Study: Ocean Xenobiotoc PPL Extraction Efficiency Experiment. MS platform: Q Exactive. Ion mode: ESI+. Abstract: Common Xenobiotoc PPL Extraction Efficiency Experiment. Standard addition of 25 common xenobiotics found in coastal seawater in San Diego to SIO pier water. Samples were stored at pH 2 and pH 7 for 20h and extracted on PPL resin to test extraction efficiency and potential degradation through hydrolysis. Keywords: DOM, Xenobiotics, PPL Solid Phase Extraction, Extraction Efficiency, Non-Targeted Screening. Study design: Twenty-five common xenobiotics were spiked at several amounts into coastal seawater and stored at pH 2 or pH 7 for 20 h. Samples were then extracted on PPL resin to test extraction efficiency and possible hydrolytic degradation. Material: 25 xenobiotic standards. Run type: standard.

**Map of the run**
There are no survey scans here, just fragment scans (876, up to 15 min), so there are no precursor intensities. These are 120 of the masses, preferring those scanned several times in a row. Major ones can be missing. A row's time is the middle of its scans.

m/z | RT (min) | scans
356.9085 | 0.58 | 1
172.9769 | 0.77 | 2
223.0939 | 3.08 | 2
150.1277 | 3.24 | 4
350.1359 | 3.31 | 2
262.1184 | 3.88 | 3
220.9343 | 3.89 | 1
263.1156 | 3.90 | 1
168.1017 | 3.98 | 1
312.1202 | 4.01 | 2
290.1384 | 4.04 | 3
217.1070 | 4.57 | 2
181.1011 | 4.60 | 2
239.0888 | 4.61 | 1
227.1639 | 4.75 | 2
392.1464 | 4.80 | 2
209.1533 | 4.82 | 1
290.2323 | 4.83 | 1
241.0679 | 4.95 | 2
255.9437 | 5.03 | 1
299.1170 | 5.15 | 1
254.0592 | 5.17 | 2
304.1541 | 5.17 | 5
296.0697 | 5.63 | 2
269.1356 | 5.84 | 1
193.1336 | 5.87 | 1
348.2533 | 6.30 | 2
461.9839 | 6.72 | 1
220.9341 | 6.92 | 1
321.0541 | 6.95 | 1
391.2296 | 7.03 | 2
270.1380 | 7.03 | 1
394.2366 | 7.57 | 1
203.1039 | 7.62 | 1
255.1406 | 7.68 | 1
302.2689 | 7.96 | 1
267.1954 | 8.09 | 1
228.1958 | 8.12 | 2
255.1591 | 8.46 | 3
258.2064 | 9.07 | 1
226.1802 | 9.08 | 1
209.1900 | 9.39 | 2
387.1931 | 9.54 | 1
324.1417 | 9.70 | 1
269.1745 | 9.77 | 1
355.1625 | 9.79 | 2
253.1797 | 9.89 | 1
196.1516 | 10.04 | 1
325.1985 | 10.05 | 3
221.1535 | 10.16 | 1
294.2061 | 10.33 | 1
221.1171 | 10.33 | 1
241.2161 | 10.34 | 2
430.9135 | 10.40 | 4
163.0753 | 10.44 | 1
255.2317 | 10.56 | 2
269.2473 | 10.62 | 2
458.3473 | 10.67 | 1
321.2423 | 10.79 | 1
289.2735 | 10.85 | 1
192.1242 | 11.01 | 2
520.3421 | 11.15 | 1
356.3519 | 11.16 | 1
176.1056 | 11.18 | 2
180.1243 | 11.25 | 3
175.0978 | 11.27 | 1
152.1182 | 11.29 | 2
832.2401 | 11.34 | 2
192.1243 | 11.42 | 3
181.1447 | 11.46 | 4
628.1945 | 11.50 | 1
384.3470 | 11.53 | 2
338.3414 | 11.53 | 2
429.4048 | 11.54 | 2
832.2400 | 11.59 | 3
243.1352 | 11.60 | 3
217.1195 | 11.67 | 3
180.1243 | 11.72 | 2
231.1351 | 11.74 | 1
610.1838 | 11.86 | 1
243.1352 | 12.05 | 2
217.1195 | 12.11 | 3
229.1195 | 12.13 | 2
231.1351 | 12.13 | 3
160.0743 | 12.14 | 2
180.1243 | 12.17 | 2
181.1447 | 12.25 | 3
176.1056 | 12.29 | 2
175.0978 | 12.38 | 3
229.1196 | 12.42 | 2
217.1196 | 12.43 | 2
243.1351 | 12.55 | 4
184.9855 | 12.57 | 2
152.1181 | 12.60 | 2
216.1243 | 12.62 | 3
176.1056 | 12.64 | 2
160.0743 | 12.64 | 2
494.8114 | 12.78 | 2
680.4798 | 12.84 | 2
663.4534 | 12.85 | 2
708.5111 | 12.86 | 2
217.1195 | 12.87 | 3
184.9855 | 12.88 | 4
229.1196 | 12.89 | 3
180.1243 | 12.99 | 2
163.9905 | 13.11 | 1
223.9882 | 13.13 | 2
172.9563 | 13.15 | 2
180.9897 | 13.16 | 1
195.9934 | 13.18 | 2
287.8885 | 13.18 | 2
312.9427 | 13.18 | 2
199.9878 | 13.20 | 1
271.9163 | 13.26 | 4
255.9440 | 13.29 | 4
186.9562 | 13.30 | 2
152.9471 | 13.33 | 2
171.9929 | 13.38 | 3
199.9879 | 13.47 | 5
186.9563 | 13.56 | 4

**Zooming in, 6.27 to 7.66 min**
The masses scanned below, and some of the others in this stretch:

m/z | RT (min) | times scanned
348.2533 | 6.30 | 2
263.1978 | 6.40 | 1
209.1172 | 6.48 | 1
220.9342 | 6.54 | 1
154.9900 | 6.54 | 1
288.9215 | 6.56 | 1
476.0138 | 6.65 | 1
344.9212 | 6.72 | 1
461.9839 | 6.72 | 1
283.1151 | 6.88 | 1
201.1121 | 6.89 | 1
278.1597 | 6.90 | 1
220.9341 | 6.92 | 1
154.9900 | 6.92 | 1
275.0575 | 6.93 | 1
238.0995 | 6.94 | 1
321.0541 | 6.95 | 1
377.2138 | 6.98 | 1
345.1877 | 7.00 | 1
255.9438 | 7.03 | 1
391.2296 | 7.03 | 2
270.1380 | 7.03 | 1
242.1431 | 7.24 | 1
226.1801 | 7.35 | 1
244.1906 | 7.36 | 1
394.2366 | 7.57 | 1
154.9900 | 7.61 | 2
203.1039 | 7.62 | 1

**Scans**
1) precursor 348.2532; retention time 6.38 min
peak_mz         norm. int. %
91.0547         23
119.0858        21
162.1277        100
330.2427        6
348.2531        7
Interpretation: Ion formula C21H34NO3+; adduct and structure open.
Peak formulas, by exact mass: 348.2531 = C21H34NO3+ precursor; 330.2427 = C21H32NO2+ (loss of H2O); 162.1277 = C11H16N+; 119.0858 = C9H11+; 91.0547 = C7H7+

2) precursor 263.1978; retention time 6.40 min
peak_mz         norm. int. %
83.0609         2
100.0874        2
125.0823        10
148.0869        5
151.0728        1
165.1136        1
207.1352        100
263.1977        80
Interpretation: Likely formula C13H22N6 ([M+H]+, ion C13H23N6+). Likely class: Triazines.
Peak formulas, by exact mass: 263.1977 = C13H23N6+ precursor; 207.1352 = C9H15N6+ (loss of C4H8); 148.0869 = C8H10N3+; 125.0823 = C5H9N4+
Ranked candidates for C13H22N6 [M+H]+: CC(C)(C)Nc1nc(NC2CC2)nc(NC2CC2)n1 (in silico) 0.16; C=CCNc1nc(NCC=C)nc(NC(C)(C)C)n1 (in silico) 0.03; not listed 0.81

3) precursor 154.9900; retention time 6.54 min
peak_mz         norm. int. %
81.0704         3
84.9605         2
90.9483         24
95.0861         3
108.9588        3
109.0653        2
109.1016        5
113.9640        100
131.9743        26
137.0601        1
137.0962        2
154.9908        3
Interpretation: Probably not a sample metabolite as such: iron adduct ion, FeC4H7N2O+.

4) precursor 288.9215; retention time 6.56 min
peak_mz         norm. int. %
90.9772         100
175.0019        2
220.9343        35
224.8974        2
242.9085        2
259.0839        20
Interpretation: Likely inorganic or metal-containing ion. A better scan would help confirm this.

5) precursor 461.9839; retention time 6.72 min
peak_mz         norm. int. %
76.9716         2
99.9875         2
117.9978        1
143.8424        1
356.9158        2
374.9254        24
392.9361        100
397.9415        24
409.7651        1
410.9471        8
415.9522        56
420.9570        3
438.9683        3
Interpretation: Likely inorganic or metal-containing ion.

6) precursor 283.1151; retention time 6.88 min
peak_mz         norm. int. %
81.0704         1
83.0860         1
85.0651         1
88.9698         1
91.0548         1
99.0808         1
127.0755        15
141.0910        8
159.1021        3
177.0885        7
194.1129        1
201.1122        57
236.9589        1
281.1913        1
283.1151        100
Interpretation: Best ion formula, uncertain: C12H20NaO6+.
Peak formulas, by exact mass: 283.1151 = C12H20NaO6+ precursor; 201.1122 = C10H17O4+ (loss of C2H3NaO2); 177.0885 = C9H14NaO2+; 159.1021 = C8H15O3+; 141.0910 = C8H13O2+; 127.0755 = C7H11O2+
Ranked candidates for C12H20O6 [M+Na]+: COC1(C)CC(OC(C)=O)OC(C)C1OC(C)=O 0.10; 2,2-bis(acetyloxymethyl)butyl acetate, CCC(COC(C)=O)(COC(C)=O)COC(C)=O 0.07; not listed 0.83

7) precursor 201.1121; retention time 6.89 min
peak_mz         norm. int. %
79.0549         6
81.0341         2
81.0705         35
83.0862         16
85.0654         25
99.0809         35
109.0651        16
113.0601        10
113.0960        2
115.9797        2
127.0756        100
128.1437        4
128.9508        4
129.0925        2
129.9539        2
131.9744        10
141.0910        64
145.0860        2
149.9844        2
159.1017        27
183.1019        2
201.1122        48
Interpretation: Ion formula C10H17O4+; adduct and structure open.
Peak formulas, by exact mass: 201.1122 = C10H17O4+ precursor; 159.1017 = C8H15O3+ (loss of C2H2O); 141.0910 = C8H13O2+ (loss of C2H4O2); 127.0756 = C7H11O2+ (loss of C3H6O2); 113.0601 = C6H9O2+ (loss of C4H8O2); 109.0651 = C7H9O+ (loss of C3H8O3); 99.0809 = C6H11O+; 85.0654 = C5H9O+; 83.0862 = C6H11+; 81.0705 = C6H9+; 79.0549 = C6H7+

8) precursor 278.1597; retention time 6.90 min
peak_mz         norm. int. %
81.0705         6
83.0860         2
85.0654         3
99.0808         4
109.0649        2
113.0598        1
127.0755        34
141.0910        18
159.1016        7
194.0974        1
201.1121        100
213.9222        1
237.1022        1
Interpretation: Ion formula C12H24NO6+; adduct and structure open.
Peak formulas, by exact mass: 201.1121 = C10H17O4+ (loss of C2H7NO2); 159.1016 = C8H15O3+; 141.0910 = C8H13O2+; 127.0755 = C7H11O2+; 99.0808 = C6H11O+; 81.0705 = C6H9+

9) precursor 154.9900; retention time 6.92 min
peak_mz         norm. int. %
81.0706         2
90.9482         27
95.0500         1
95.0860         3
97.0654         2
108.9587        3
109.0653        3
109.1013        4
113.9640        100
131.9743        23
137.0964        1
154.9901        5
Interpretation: Probably not a sample metabolite as such: iron adduct ion, FeC4H7N2O+.

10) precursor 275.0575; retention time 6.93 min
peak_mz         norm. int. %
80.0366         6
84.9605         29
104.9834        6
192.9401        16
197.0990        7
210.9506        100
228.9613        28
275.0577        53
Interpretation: Likely inorganic or metal-containing ion.

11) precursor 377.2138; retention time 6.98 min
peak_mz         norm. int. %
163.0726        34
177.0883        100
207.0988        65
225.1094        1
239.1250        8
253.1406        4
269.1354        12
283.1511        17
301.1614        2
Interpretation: [M+H]+ of C14H28N6O6; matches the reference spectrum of COCN(CO)c1nc(N(COC)COC)nc(N(COC)COC)n1.
Peak formulas, by exact mass: 283.1511 = C11H19N6O3+; 253.1406 = C9H21N2O6+; 239.1250 = C8H19N2O6+; 225.1094 = C7H17N2O6+

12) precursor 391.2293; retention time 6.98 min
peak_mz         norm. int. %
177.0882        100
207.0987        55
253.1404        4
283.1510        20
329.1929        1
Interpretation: Level 2: Hexa(methoxymethyl)melamine | C15H30N6O6 | [M+H]+ | COCN(COC)c1nc(N(COC)COC)nc(N(COC)COC)n1. (Organic nitrogen compounds > Organonitrogen compounds).
Peak formulas, by exact mass: 329.1929 = C13H25N6O4+ (loss of C2H6O2); 253.1404 = C9H21N2O6+

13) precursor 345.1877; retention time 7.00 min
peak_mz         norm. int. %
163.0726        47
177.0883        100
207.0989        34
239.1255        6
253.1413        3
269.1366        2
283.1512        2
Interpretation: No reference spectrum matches. No formula scored well.

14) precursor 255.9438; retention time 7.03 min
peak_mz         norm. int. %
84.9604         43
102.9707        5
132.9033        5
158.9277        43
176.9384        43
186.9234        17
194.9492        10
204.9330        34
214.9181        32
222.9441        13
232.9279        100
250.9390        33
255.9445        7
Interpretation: Likely inorganic or metal-containing ion.

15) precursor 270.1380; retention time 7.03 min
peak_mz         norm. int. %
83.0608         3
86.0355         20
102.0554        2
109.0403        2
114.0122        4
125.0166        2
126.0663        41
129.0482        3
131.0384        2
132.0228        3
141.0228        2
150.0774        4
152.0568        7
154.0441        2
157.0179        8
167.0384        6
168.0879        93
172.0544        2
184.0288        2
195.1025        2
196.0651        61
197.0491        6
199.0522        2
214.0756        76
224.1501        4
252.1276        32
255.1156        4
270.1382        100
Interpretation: Likely formula C11H19N5OS ([M+H]+, ion C11H20N5OS+). Likely class: Triazines.
Peak formulas, by exact mass: 270.1382 = C11H20N5OS+ precursor; 252.1276 = C11H18N5S+ (loss of H2O); 214.0756 = C7H12N5OS+ (loss of C4H8); 197.0491 = C7H9N4OS+ (loss of C4H11N); 196.0651 = C7H10N5S+ (loss of C4H10O); 168.0879 = C6H10N5O+; 167.0384 = C6H7N4S+; 157.0179 = C4H5N4OS+; 152.0568 = C5H6N5O+; 150.0774 = C6H8N5+; 126.0663 = C5H8N3O+; 114.0122 = C3H4N3S+
Ranked candidates for C11H19N5OS [M+H]+: CS(=O)c1nc(NC2CC2)nc(NC(C)(C)C)n1 0.49; not listed 0.51

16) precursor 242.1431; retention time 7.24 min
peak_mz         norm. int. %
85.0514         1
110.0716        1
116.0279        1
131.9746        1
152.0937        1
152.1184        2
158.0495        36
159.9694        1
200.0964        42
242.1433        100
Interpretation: [M+H]+ of Prometryn (C10H19N5S); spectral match. CSc1nc(NC(C)C)nc(NC(C)C)n1. Class: Organoheterocyclic compounds / Triazines.
Peak formulas, by exact mass: 242.1433 = C10H20N5S+ precursor; 200.0964 = C7H14N5S+ (loss of C3H6); 152.1184 = C8H14N3+ (loss of C2H6N2S); 116.0279 = C3H6N3S+; 110.0716 = C5H8N3+

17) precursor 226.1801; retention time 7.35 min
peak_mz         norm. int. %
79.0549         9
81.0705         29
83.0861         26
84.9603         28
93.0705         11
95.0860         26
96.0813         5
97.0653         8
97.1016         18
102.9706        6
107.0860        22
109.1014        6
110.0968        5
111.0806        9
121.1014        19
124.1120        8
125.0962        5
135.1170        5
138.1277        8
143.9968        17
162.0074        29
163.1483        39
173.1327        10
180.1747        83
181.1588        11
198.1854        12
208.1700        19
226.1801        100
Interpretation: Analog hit: Brassylic acid | O=C(O)CCCCCCCCCCCC(=O)O | [M+H-H2O]+ | delta -0.9840 | +HN -O. Ion formula C13H24NO2+. The formula is firmer than the structure.
Peak formulas, by exact mass: 226.1801 = C13H24NO2+ precursor; 208.1700 = C13H22NO+ (loss of H2O); 181.1588 = C12H21O+ (loss of CH3NO); 180.1747 = C12H22N+ (loss of CH2O2); 173.1327 = C13H17+ (loss of 2 H2O + NH3); 163.1483 = C12H19+ (loss of CH5NO2); 138.1277 = C9H16N+ (loss of C4H8O2); 135.1170 = C10H15+ (loss of C3H9NO2); 125.0962 = C8H13O+; 124.1120 = C8H14N+; 121.1014 = C9H13+; 111.0806 = C7H11O+; 110.0968 = C7H12N+; 109.1014 = C8H13+; 107.0860 = C8H11+; 97.1016 = C7H13+; 97.0653 = C6H9O+; 96.0813 = C6H10N+; 95.0860 = C7H11+; 93.0705 = C7H9+; 83.0861 = C6H11+; 81.0705 = C6H9+; 79.0549 = C6H7+

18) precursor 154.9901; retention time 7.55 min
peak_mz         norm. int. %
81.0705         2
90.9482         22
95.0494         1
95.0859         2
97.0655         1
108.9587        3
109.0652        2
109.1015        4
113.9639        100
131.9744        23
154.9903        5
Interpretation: Probably not a sample metabolite as such: iron adduct ion, FeC4H7N2O+.

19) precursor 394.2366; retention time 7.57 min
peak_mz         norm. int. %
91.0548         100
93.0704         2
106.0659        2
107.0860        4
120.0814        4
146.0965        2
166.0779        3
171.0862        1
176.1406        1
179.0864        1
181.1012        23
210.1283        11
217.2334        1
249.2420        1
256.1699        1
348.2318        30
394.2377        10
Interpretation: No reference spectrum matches. Candidate ion formulas, none certain: C25H32NO3+ 0.75; C17H36N3O5S+ 0.08. The first would be C25H31NO3 as [M+H]+. If C25H32NO3+: assigned product ions: 348.2318 C24H30NO+, 210.1283 C15H16N+, 181.1012 C14H13+, 120.0814 C8H10N+, 91.0548 C7H7+. Losses from the precursor: CH2O2 to 348.2318.

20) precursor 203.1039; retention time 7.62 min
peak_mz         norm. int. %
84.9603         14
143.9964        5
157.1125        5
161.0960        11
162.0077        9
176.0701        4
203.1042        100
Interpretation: Best ion formula, uncertain: C11H16NaO2+. Another ion of the same compound would help confirm this.

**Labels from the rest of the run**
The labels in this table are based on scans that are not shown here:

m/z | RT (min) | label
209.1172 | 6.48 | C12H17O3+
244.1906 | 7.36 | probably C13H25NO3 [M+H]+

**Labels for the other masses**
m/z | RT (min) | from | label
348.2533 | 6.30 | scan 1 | C21H34NO3+
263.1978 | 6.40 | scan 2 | probably C13H22N6 [M+H]+
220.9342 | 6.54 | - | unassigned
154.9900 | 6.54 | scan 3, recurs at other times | probably an iron adduct ion (perhaps background, or a peak's tail)
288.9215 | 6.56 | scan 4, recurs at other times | probably an inorganic or metal-containing ion (perhaps background, or a peak's tail)
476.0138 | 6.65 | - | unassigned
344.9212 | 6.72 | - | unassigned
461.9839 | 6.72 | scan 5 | probably an inorganic or metal-containing ion
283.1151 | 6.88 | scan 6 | tentatively C12H20NaO6+
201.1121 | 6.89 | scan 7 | C10H17O4+
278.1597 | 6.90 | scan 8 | C12H24NO6+
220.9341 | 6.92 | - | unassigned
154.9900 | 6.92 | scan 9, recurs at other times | probably an iron adduct ion (perhaps background, or a peak's tail)
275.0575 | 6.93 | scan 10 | probably an inorganic or metal-containing ion
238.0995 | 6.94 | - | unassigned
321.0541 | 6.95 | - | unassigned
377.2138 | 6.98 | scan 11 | putatively COCN(CO)c1nc(N(COC)COC)nc(N(COC)COC)n1, C14H28N6O6 [M+H]+, usually a lab contaminant
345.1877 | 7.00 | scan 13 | unassigned
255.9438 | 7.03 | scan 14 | probably an inorganic or metal-containing ion
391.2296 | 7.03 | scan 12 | putatively Hexa(methoxymethyl)melamine, C15H30N6O6 [M+H]+, usually a lab contaminant
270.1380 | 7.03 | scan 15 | probably C11H19N5OS [M+H]+
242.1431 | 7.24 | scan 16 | putatively Prometryn, C10H19N5S [M+H]+
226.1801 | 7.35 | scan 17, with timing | probably [M+H-H2O]+ of the molecule that gives 244.1906 (C13H25NO3)
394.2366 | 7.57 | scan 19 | unassigned
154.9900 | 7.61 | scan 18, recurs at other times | probably an iron adduct ion (perhaps background, or a peak's tail)
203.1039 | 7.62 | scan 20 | tentatively C11H16NaO2+

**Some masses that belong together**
- At 7.36 min, 2 masses probably come from one molecule, C13H25NO3: 244.1906 [M+H]+ and 226.1801 [M+H-H2O]+.